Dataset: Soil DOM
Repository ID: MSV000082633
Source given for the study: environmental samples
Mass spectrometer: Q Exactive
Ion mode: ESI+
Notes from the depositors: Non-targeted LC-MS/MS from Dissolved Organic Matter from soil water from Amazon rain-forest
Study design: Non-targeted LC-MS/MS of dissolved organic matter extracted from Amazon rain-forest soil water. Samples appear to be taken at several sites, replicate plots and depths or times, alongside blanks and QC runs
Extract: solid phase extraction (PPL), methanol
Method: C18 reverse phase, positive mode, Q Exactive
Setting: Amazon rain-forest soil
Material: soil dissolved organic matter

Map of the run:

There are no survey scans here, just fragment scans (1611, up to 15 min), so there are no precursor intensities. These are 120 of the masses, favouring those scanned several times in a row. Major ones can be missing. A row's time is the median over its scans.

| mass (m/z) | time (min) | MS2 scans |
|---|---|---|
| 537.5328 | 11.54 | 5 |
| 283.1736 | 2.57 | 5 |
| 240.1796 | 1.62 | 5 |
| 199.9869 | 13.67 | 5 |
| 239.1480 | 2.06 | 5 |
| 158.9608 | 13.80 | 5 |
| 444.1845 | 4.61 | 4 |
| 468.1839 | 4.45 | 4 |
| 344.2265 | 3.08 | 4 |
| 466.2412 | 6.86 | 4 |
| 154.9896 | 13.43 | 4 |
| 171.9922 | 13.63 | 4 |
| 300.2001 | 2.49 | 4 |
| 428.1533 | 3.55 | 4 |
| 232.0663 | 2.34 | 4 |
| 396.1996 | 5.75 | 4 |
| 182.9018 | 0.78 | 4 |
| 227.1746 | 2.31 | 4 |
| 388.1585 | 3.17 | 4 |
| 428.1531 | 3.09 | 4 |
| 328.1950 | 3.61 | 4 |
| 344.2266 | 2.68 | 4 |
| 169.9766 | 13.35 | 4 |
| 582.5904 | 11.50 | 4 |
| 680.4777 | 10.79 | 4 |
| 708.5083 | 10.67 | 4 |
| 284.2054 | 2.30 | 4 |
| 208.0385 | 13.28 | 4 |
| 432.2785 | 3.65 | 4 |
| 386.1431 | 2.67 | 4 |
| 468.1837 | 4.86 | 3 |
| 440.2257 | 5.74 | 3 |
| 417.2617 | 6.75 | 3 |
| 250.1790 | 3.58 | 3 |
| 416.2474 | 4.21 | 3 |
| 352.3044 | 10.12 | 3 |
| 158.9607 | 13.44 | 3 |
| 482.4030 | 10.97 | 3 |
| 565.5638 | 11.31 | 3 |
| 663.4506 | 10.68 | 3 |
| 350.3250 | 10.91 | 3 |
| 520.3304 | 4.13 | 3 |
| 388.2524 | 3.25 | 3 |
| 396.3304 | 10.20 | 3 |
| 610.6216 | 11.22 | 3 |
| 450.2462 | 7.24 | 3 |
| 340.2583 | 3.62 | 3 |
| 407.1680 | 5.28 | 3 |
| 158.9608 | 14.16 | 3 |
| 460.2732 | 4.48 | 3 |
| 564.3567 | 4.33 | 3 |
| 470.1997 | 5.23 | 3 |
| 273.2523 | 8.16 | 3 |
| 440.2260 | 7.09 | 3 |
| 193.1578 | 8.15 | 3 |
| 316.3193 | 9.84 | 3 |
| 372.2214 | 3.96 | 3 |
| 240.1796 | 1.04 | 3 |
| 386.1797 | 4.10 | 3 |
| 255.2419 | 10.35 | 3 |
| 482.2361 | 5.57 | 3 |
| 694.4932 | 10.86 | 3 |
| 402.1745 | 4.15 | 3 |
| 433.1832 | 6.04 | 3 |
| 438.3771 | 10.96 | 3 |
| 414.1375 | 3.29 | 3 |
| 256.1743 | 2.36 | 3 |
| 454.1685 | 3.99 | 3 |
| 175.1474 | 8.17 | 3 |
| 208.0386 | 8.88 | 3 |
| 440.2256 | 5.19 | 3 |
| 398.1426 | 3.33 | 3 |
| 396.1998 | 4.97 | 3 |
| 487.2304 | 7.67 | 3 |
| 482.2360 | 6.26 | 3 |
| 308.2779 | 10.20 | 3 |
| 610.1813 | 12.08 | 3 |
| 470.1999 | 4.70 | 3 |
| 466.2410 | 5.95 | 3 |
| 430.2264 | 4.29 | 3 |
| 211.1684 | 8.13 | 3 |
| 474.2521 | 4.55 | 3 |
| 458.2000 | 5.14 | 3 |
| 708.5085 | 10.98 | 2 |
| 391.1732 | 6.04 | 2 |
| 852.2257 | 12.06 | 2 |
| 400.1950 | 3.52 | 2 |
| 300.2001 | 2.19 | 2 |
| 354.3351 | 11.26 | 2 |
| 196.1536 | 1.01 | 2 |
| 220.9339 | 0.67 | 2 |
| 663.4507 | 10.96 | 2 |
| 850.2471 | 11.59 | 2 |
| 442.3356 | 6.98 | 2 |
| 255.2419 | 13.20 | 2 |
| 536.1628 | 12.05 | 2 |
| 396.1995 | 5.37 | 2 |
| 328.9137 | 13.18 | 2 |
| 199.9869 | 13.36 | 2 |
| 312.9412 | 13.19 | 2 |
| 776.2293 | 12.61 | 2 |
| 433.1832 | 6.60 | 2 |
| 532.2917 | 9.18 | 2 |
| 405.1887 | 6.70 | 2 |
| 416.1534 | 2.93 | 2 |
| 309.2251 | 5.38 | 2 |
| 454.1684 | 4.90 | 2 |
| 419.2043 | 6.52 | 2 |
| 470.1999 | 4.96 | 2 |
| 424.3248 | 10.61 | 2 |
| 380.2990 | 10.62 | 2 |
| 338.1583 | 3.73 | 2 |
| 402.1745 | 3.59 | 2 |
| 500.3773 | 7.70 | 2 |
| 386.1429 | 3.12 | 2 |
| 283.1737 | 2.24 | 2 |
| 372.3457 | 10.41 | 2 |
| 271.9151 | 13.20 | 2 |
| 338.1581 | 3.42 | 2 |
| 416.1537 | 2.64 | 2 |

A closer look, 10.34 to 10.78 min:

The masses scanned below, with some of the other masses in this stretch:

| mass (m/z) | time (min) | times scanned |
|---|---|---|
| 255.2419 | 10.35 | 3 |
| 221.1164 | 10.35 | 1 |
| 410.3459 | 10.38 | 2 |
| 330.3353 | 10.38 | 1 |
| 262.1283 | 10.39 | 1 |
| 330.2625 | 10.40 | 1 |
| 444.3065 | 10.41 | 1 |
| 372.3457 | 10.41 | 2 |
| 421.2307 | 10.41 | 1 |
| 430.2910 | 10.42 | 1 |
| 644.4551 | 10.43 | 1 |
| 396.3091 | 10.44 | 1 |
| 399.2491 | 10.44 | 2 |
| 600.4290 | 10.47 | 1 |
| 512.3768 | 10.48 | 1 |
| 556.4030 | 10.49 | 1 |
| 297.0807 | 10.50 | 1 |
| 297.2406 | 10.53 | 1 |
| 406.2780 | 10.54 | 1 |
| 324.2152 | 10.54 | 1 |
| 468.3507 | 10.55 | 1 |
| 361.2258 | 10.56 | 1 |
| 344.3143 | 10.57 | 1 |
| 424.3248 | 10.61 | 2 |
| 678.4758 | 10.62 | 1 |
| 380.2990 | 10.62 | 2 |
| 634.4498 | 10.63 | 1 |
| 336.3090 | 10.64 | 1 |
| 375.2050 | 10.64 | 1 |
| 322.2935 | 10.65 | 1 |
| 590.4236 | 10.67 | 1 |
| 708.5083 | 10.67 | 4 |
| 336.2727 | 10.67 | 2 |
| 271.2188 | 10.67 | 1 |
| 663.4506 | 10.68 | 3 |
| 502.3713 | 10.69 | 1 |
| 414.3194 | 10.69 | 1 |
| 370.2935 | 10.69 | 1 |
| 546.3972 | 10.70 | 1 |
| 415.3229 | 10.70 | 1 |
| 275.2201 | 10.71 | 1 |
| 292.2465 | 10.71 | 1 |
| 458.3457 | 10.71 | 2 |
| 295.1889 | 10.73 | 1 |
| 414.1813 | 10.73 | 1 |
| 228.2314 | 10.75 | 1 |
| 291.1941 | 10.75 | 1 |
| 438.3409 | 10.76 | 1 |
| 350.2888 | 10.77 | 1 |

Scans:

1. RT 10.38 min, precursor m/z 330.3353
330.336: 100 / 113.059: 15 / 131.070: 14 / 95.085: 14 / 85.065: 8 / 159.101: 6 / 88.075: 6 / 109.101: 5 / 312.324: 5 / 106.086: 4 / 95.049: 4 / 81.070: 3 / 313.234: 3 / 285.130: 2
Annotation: The ion is C20H44NO2+. Confidence 0.99.
Fragment ions:
- 330.336 precursor
- 312.324 C20H42NO+ (loss of H2O)
- 109.101 C8H13+
- 95.085 C7H11+
- 85.065 C5H9O+
- 81.070 C6H9+

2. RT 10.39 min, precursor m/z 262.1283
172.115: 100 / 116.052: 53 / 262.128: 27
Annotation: Ion formula probably C12H24NOS2+. Confidence 0.68.
Possible structures for C12H23NOS2 [M+H]+ (probability):
- CCCCN(CCCC)C(=S)SCC(C)=O (in silico) 14%
- none of these 86%
Fragment ions:
- 262.128 precursor
- 172.115 C9H18NS+ (loss of C3H6OS)
- 116.052 C5H10NS+

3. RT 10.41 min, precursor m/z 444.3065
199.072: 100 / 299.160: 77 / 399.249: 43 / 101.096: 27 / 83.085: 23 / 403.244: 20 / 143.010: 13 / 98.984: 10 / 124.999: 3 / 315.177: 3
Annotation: C20H47NO7P+; most likely C20H43O7P as [M+NH4]+. No structure assigned. Confidence 0.84.
Possible structures for C20H43O7P [M+NH4]+ (probability):
- CCCCCCOCCOP(=O)(OCCOCCCC)OCCOCCCC (in silico) 10%
- none of these 90%
Fragment ions:
- 399.249 C18H40O7P+ (loss of C2H7N)
- 299.160 C12H28O6P+
- 199.072 C6H16O5P+
- 143.010 C2H8O5P+
- 101.096 C6H13O+
- 98.984 H4O4P+
- 83.085 C6H11+

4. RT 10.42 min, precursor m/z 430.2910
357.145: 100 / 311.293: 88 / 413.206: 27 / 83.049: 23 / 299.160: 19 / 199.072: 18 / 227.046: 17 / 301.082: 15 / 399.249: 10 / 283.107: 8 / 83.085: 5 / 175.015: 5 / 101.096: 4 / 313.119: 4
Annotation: Neutral losses: CH5N to 399.249. By mass alone: 83.085 C6H11+, 83.049 C5H7O+.

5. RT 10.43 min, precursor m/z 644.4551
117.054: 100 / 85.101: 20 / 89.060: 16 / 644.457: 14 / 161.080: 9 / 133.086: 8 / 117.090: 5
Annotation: Tentatively CCCCCCCCCCOCCOCCOCCOCCOCCOCCOCCOCCOCCOCC(=O)OC or a related isomer (C31H62O12, [M+NH4]+). Confidence 0.50. Class: Carboxylic acids and derivatives.
Fragment ions:
- 644.457 precursor
- 161.080 C7H13O4+
- 133.086 C6H13O3+
- 117.090 C6H13O2+
- 117.054 C5H9O3+
- 89.060 C4H9O2+
- 85.101 C6H13+

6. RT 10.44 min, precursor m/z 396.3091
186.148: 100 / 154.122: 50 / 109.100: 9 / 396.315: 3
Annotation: The ion is C23H42NO4+. Confidence 0.92.
Fragment ions:
- 186.148 C10H20NO2+
- 154.122 C9H16NO+
- 109.100 C8H13+

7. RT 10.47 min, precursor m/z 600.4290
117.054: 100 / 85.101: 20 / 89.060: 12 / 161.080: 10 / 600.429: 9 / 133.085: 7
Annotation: Tentatively CCCCCCCCCCOCCOCCOCCOCCOCCOCCOCCOCCOCC(=O)OC or a related isomer (C29H58O11, [M+NH4]+). Confidence 0.65.
Fragment ions:
- 600.429 precursor
- 161.080 C7H13O4+
- 133.085 C6H13O3+
- 117.054 C5H9O3+
- 89.060 C4H9O2+
- 85.101 C6H13+

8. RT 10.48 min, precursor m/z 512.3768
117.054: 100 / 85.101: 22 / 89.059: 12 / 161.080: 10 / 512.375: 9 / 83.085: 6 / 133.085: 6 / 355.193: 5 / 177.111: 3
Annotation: Likely CCCCCCCCCCOCCOCCOCCOCCOCCOCCOCC(=O)OC or a close isomer (C25H50O9, [M+NH4]+). Confidence 0.74. Class: Carboxylic acids and derivatives.
Fragment ions:
- 512.375 precursor
- 161.080 C7H13O4+
- 133.085 C6H13O3+
- 117.054 C5H9O3+
- 89.059 C4H9O2+
- 85.101 C6H13+
- 83.085 C6H11+

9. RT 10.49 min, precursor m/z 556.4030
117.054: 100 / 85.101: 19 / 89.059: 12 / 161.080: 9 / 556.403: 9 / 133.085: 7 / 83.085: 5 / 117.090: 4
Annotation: Tentatively CCCCCCCCCCOCCOCCOCCOCCOCCOCCOCCOCC(=O)OC or a related isomer (C27H54O10, [M+NH4]+). Confidence 0.60. Class: Carboxylic acids and derivatives.
Fragment ions:
- 556.403 precursor
- 161.080 C7H13O4+
- 133.085 C6H13O3+
- 117.090 C6H13O2+
- 117.054 C5H9O3+
- 89.059 C4H9O2+
- 85.101 C6H13+
- 83.085 C6H11+

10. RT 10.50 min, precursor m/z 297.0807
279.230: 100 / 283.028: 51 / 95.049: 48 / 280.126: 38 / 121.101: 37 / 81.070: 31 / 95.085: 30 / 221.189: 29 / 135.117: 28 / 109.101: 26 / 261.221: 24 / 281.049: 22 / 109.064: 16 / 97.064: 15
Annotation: By mass alone: 135.117 C10H15+, 121.101 C9H13+, 109.064 C7H9O+, 97.064 C6H9O+, 95.085 C7H11+, 95.049 C6H7O+, 81.070 C6H9+.

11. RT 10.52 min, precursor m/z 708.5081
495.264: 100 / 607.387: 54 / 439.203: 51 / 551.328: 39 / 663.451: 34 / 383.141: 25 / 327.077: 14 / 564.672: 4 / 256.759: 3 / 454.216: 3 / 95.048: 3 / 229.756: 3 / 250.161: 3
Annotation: Neutral losses: C2H7N to 663.451. Tentative formulas, best first: C44H71NO4P+ 0.23.

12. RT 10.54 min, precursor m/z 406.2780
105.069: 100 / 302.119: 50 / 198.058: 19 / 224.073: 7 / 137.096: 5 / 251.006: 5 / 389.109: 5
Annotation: Tentatively CCCCCCOC(=O)C(O)(CC(=O)OCCCC)CC(=O)OCCCC or a related isomer (C20H36O7, [M+NH4]+). A better scan would help confirm this. Confidence 0.52.
Possible structures for C20H36O7 [M+NH4]+ (probability):
- CCCCCCOC(=O)C(O)(CC(=O)OCCCC)CC(=O)OCCCC 22%
- CCCCCCOC(=O)CC(O)(CC(=O)OCCCC)C(=O)OCCCC (in silico) 9%
- none of these 69%
Fragment ions:
- 137.096 C9H13O+
- 105.069 C8H9+

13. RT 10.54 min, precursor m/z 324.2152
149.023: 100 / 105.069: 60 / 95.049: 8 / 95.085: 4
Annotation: C18H30NO4+; most likely C18H26O4 as [M+NH4]+. No structure assigned. Confidence 0.86.
Fragment ions:
- 149.023 C8H5O3+
- 105.069 C8H9+
- 95.049 C6H7O+

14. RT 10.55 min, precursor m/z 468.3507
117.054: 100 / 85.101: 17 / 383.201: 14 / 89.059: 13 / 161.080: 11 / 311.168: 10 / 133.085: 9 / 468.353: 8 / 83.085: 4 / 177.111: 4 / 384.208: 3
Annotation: Likely CCCCCCCCCCOCCOCCOCCOCCOCCOCC(=O)OC or a close isomer (C23H46O8, [M+NH4]+). Confidence 0.72. Class: Carboxylic acids and derivatives.
Fragment ions:
- 468.353 precursor
- 311.168 C13H27O8+
- 161.080 C7H13O4+
- 133.085 C6H13O3+
- 117.054 C5H9O3+
- 89.059 C4H9O2+
- 85.101 C6H13+
- 83.085 C6H11+

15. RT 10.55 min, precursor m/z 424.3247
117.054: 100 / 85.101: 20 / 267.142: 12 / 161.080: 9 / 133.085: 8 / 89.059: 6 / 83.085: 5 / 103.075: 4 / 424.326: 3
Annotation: Likely CCCCCCCCCCOCCOCCOCCOCCOCC(=O)OC or a close isomer (C21H42O7, [M+NH4]+). Confidence 0.73.
Fragment ions:
- 424.326 precursor
- 267.142 C11H23O7+
- 161.080 C7H13O4+
- 133.085 C6H13O3+
- 117.054 C5H9O3+
- 89.059 C4H9O2+
- 85.101 C6H13+
- 83.085 C6H11+

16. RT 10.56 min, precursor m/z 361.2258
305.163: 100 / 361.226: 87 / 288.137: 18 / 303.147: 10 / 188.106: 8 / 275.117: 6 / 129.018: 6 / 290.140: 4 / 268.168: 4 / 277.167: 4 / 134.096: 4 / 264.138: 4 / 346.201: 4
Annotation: Ion formula probably C24H29N2O+. Another ion of the same compound would help confirm this. Confidence 0.67.
Fragment ions:
- 361.226 precursor
- 305.163 C20H21N2O+ (loss of C4H8)
- 303.147 C20H19N2O+ (loss of C4H10)
- 288.137 C20H18NO+ (loss of C4H11N)
- 275.117 C18H15N2O+ (loss of C6H14)
- 268.168 C18H22NO+ (loss of C6H7N)
- 188.106 C12H14NO+

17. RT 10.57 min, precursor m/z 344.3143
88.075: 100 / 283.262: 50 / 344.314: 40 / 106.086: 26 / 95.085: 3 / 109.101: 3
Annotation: Tentatively N,N-bis(2-hydroxyethyl)hexadecanamide, CCCCCCCCCCCCCCCC(=O)N(CCO)CCO or a related isomer (C20H41NO3, [M+H]+). Confidence 0.64. Class: Fatty Acyls.
Fragment ions:
- 344.314 precursor
- 283.262 C18H35O2+ (loss of C2H7NO)
- 106.086 C4H12NO2+
- 88.075 C4H10NO+

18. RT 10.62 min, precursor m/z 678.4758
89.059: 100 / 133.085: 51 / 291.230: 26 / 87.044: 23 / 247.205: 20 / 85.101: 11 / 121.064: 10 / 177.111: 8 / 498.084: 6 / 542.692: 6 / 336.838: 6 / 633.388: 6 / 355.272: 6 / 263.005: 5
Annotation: C35H68NO11+; most likely C35H64O11 as [M+NH4]+. No structure assigned. Confidence 0.94.
Possible structures for C35H64O11 [M+NH4]+ (probability):
- CCCCCCCCCc1ccc(OCCOCCOCCOCCOCCOCCOCCOCCOCCOCCO)cc1 29%
- CCCCCCC(C)(C)c1ccc(OCCOCCOCCOCCOCCOCCOCCOCCOCCOCCO)cc1 14%
- CC(C)C(C)CC(C)(C)c1ccc(OCCOCCOCCOCCOCCOCCOCCOCCOCCOCCO)cc1 6%
- CC(C)CCCCCCc1ccc(OCCOCCOCCOCCOCCOCCOCCOCCOCCOCCO)cc1 3%
- none of these 48%
Fragment ions:
- 291.230 C19H31O2+
- 247.205 C17H27O+
- 177.111 C8H17O4+
- 133.085 C6H13O3+
- 121.064 C8H9O+
- 89.059 C4H9O2+
- 87.044 C4H7O2+
- 85.101 C6H13+

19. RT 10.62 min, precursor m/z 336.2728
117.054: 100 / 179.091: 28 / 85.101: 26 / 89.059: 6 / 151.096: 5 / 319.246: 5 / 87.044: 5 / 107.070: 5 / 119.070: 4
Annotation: C17H38NO5+; most likely C17H34O5 as [M+NH4]+. No structure assigned. Confidence 0.98.
Possible structures for C17H34O5 [M+NH4]+ (probability):
- methyl 2-[2-(2-decoxyethoxy)ethoxy]acetate, CCCCCCCCCCOCCOCCOCC(=O)OC 22%
- none of these 78%
Fragment ions:
- 319.246 C17H35O5+ (loss of NH3)
- 179.091 C7H15O5+
- 151.096 C6H15O4+
- 117.054 C5H9O3+
- 107.070 C4H11O3+
- 87.044 C4H7O2+
- 85.101 C6H13+

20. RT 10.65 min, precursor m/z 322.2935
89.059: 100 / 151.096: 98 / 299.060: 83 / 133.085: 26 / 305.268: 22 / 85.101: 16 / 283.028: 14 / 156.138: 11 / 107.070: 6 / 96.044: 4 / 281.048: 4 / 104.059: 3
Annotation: Tentatively 2-[2-(2-undecoxyethoxy)ethoxy]ethanol, CCCCCCCCCCCOCCOCCOCCO or a related isomer (C17H36O4, [M+NH4]+). Confidence 0.64. Class: Organooxygen compounds.
Fragment ions:
- 305.268 C17H37O4+ (loss of NH3)
- 156.138 C9H18NO+
- 151.096 C6H15O4+
- 107.070 C4H11O3+
- 85.101 C6H13+

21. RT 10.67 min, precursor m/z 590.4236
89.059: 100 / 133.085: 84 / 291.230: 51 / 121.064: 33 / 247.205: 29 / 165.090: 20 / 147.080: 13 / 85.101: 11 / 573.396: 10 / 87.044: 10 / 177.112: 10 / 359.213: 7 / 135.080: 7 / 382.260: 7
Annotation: Tentatively CCCCCCCCCc1ccc(OCCOCCOCCOCCOCCOCCOCCOCCO)cc1 or a related isomer (C31H56O9, [M+NH4]+). Confidence 0.52.
Possible structures for C31H56O9 [M+NH4]+ (probability):
- CCCCCCCCCc1ccc(OCCOCCOCCOCCOCCOCCOCCOCCO)cc1 30%
- CCCCCCC(C)(C)c1ccc(OCCOCCOCCOCCOCCOCCOCCOCCO)cc1 20%
- none of these 50%
Fragment ions:
- 573.396 C31H57O9+ (loss of NH3)
- 291.230 C19H31O2+
- 247.205 C17H27O+
- 165.090 C10H13O2+
- 147.080 C10H11O+
- 135.080 C9H11O+
- 121.064 C8H9O+
- 87.044 C4H7O2+
- 85.101 C6H13+

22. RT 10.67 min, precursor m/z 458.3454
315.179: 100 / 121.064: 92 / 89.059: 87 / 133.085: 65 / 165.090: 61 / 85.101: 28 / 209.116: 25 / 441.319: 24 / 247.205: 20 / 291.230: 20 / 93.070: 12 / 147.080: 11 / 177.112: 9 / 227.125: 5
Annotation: C25H48NO6+; most likely C25H44O6 as [M+NH4]+. No structure assigned. Confidence 1.00. Class: Benzene and substituted derivatives.
Possible structures for C25H44O6 [M+NH4]+ (probability):
- CCCCCCC(C)(C)c1ccc(OCCOCCOCCOCCOCCO)cc1 28%
- CCCCCCCCCc1ccc(OCCOCCOCCOCCOCCO)cc1 14%
- none of these 58%
Fragment ions:
- 441.319 C25H45O6+ (loss of NH3)
- 315.179 C16H27O6+
- 247.205 C17H27O+
- 209.116 C12H17O3+
- 165.090 C10H13O2+
- 147.080 C10H11O+
- 121.064 C8H9O+
- 93.070 C7H9+
- 85.101 C6H13+

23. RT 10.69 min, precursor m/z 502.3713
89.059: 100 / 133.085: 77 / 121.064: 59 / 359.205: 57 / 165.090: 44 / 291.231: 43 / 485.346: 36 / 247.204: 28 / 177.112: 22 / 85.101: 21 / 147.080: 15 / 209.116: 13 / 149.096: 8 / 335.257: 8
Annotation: C27H52NO7+; most likely C27H48O7 as [M+NH4]+. No structure assigned. Confidence 1.00.
Possible structures for C27H48O7 [M+NH4]+ (probability):
- CCCCCCC(C)(C)c1ccc(OCCOCCOCCOCCOCCOCCO)cc1 21%
- CCCCCCCCCc1ccc(OCCOCCOCCOCCOCCOCCO)cc1 14%
- none of these 65%
Fragment ions:
- 485.346 C27H49O7+ (loss of NH3)
- 359.205 C18H31O7+
- 247.204 C17H27O+
- 209.116 C12H17O3+
- 165.090 C10H13O2+
- 149.096 C10H13O+
- 147.080 C10H11O+
- 121.064 C8H9O+
- 85.101 C6H13+

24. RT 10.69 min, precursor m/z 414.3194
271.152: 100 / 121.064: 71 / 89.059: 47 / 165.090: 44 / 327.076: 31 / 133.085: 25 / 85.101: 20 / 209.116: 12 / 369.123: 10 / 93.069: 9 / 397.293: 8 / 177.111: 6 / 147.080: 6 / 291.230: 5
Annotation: C23H44NO5+; most likely C23H40O5 as [M+NH4]+. No structure assigned. Confidence 1.00.
Fragment ions:
- 397.293 C23H41O5+ (loss of NH3)
- 271.152 C14H23O5+
- 209.116 C12H17O3+
- 165.090 C10H13O2+
- 147.080 C10H11O+
- 121.064 C8H9O+
- 93.069 C7H9+
- 85.101 C6H13+

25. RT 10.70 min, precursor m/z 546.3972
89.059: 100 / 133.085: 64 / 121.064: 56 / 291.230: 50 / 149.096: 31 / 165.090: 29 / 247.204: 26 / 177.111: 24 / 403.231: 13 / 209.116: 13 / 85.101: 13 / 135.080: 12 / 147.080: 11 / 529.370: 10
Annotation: Tentatively CCCCCCCCCc1ccc(OCCOCCOCCOCCOCCOCCOCCO)cc1 or a related isomer (C29H52O8, [M+NH4]+). Confidence 0.52. Class: Benzene and substituted derivatives.
Possible structures for C29H52O8 [M+NH4]+ (probability):
- CCCCCCCCCc1ccc(OCCOCCOCCOCCOCCOCCOCCO)cc1 22%
- CCCCCCC(C)(C)c1ccc(OCCOCCOCCOCCOCCOCCOCCO)cc1 18%
- none of these 60%
Fragment ions:
- 529.370 C29H53O8+ (loss of NH3)
- 403.231 C20H35O8+
- 291.230 C19H31O2+
- 247.204 C17H27O+
- 209.116 C12H17O3+
- 165.090 C10H13O2+
- 149.096 C10H13O+
- 147.080 C10H11O+
- 135.080 C9H11O+
- 121.064 C8H9O+
- 85.101 C6H13+

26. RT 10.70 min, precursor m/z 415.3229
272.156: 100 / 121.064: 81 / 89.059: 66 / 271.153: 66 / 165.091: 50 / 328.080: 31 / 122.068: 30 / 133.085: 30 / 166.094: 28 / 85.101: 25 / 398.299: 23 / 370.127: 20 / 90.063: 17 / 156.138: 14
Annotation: Ion formula probably C24H47O3S+. Another ion of the same compound would help confirm this. Some main peaks are unassigned, so the spectrum may be mixed.

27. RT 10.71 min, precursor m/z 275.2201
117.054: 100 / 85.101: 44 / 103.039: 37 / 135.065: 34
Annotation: The ion is C15H31O4+. Confidence 1.00.
Fragment ions:
- 135.065 C5H11O4+
- 117.054 C5H9O3+
- 103.039 C4H7O3+
- 85.101 C6H13+

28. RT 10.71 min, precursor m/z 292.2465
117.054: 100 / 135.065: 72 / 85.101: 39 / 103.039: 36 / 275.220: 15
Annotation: C15H34NO4+; most likely C15H30O4 as [M+NH4]+. No structure assigned. Confidence 0.98.
Possible structures for C15H30O4 [M+NH4]+ (probability):
- methyl 2-(2-decoxyethoxy)acetate, CCCCCCCCCCOCCOCC(=O)OC 12%
- none of these 88%
Fragment ions:
- 275.220 C15H31O4+ (loss of NH3)
- 135.065 C5H11O4+
- 117.054 C5H9O3+
- 103.039 C4H7O3+
- 85.101 C6H13+

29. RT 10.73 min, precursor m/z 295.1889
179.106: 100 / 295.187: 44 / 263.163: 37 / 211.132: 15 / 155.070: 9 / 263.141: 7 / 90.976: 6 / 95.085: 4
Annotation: C17H27O4+; most likely C17H26O4 as [M+H]+. No structure assigned. Confidence 0.91.
Fragment ions:
- 295.187 precursor
- 263.163 C16H23O3+ (loss of CH4O)
- 211.132 C12H19O3+ (loss of C5H8O)
- 179.106 C11H15O2+
- 155.070 C8H11O3+
- 95.085 C7H11+

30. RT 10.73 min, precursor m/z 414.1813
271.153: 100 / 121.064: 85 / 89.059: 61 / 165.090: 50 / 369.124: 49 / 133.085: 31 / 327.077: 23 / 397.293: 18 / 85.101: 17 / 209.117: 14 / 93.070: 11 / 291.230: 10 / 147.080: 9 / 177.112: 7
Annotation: Neutral losses: C2H7N to 369.124. By mass alone: 165.090 C10H13O2+, 133.085 C6H13O3+, 121.064 C8H9O+, 93.070 C7H9+, 89.059 C4H9O2+, 85.101 C6H13+. Commonly read as 133.085 (polyethylene glycol unit), 89.059 (polyethylene glycol unit), though other structures fit.

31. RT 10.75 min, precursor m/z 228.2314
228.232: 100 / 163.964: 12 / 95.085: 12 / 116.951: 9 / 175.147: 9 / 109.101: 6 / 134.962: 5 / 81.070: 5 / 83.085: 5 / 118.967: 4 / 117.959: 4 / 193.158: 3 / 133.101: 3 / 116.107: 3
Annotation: Ion formula probably C14H30NO+.

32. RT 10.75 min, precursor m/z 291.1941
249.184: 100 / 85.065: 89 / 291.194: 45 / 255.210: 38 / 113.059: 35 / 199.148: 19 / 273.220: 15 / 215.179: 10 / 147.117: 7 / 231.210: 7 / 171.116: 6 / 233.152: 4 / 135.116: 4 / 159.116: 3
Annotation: Ion formula probably C18H27O3+. Confidence 0.67.
Fragment ions:
- 291.194 precursor
- 249.184 C16H25O2+ (loss of C2H2O)
- 233.152 C15H21O2+ (loss of C3H6O)
- 215.179 C16H23+ (loss of C2H4O3)
- 199.148 C15H19+ (loss of C3H8O3)
- 171.116 C13H15+
- 147.117 C11H15+
- 113.059 C6H9O2+
- 85.065 C5H9O+

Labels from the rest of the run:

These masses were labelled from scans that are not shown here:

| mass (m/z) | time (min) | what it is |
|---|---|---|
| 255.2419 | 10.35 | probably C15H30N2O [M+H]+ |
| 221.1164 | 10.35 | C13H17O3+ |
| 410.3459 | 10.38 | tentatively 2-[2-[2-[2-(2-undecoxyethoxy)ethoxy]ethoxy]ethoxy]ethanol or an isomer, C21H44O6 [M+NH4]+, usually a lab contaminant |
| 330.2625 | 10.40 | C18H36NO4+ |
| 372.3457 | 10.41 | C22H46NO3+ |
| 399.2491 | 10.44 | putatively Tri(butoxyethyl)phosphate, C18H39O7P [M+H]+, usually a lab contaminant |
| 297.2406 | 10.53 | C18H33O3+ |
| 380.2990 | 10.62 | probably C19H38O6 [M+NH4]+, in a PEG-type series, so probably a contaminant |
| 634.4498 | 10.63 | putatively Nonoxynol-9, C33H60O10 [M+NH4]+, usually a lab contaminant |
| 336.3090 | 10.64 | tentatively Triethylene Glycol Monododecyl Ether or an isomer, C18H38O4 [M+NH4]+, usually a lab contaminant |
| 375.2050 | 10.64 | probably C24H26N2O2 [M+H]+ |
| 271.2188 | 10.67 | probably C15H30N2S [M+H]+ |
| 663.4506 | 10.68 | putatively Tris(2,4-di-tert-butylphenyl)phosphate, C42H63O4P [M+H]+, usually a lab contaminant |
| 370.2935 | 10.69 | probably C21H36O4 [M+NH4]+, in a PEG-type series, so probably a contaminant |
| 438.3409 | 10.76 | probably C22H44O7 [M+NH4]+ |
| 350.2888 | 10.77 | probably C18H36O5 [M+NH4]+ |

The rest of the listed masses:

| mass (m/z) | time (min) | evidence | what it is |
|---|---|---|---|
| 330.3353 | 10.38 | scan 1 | C20H44NO2+ |
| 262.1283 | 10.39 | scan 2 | tentatively C12H24NOS2+ |
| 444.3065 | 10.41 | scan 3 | probably C20H43O7P [M+NH4]+ |
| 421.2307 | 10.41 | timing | probably [M+Na]+ of the molecule that gives 399.2491 (putatively Tri(butoxyethyl)phosphate), usually a lab contaminant |
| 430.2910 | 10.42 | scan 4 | unlabelled |
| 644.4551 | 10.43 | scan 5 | tentatively CCCCCCCCCCOCCOCCOCCOCCOCCOCCOCCOCCOCCOCC(=O)OC or an isomer, C31H62O12 [M+NH4]+, usually a lab contaminant |
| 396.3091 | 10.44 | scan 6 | C23H42NO4+ |
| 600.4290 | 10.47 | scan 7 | tentatively CCCCCCCCCCOCCOCCOCCOCCOCCOCCOCCOCCOCC(=O)OC or an isomer, C29H58O11 [M+NH4]+, usually a lab contaminant |
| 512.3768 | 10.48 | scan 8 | likely CCCCCCCCCCOCCOCCOCCOCCOCCOCCOCC(=O)OC or an isomer, C25H50O9 [M+NH4]+, usually a lab contaminant |
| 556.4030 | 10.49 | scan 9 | tentatively CCCCCCCCCCOCCOCCOCCOCCOCCOCCOCCOCC(=O)OC or an isomer, C27H54O10 [M+NH4]+, usually a lab contaminant |
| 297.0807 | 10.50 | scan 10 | unlabelled |
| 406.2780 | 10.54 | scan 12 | tentatively CCCCCCOC(=O)C(O)(CC(=O)OCCCC)CC(=O)OCCCC or an isomer, C20H36O7 [M+NH4]+, usually a lab contaminant |
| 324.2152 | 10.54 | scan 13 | probably C18H26O4 [M+NH4]+ |
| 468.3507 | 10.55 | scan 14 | likely CCCCCCCCCCOCCOCCOCCOCCOCCOCC(=O)OC or an isomer, C23H46O8 [M+NH4]+, usually a lab contaminant |
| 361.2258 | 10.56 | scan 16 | tentatively C24H29N2O+ |
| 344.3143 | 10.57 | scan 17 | tentatively N,N-bis(2-hydroxyethyl)hexadecanamide or an isomer, C20H41NO3 [M+H]+, usually a lab contaminant |
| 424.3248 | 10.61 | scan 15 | likely CCCCCCCCCCOCCOCCOCCOCCOCC(=O)OC or an isomer, C21H42O7 [M+NH4]+, usually a lab contaminant |
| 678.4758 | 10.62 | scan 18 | probably C35H64O11 [M+NH4]+, in a PEG-type series, so probably a contaminant |
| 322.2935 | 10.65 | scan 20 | tentatively 2-[2-(2-undecoxyethoxy)ethoxy]ethanol or an isomer, C17H36O4 [M+NH4]+, usually a lab contaminant |
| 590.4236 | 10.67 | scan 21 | tentatively CCCCCCCCCc1ccc(OCCOCCOCCOCCOCCOCCOCCOCCO)cc1 or an isomer, C31H56O9 [M+NH4]+, usually a lab contaminant |
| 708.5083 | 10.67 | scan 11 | unlabelled |
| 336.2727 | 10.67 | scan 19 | probably C17H34O5 [M+NH4]+, in a PEG-type series, so probably a contaminant |
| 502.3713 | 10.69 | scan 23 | probably C27H48O7 [M+NH4]+, in a PEG-type series, so probably a contaminant |
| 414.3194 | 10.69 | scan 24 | probably C23H40O5 [M+NH4]+, in a PEG-type series, so probably a contaminant |
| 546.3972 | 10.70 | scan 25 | tentatively CCCCCCCCCc1ccc(OCCOCCOCCOCCOCCOCCOCCO)cc1 or an isomer, C29H52O8 [M+NH4]+, usually a lab contaminant |
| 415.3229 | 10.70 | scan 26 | tentatively C24H47O3S+ (the spectrum may be mixed) |
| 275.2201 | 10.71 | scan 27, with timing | probably [M+H]+ of the molecule that gives 292.2465 (C15H30O4), in a PEG-type series, so probably a contaminant |
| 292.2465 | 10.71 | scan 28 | probably C15H30O4 [M+NH4]+, in a PEG-type series, so probably a contaminant |
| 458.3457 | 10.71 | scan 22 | probably C25H44O6 [M+NH4]+, in a PEG-type series, so probably a contaminant |
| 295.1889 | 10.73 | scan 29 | probably C17H26O4 [M+H]+ |
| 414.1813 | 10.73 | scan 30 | unlabelled |
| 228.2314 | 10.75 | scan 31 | tentatively C14H30NO+ |
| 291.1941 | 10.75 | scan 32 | tentatively C18H27O3+ |

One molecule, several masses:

- At 10.44 min, 2 masses probably come from one molecule, putatively Tri(butoxyethyl)phosphate (C18H39O7P), usually a lab contaminant: 399.2491 [M+H]+ and 421.2307 [M+Na]+.
- At 10.71 min, 2 masses probably come from one molecule, C15H30O4, in a PEG-type series, so probably a contaminant: 292.2465 [M+NH4]+ and 275.2201 [M+H]+.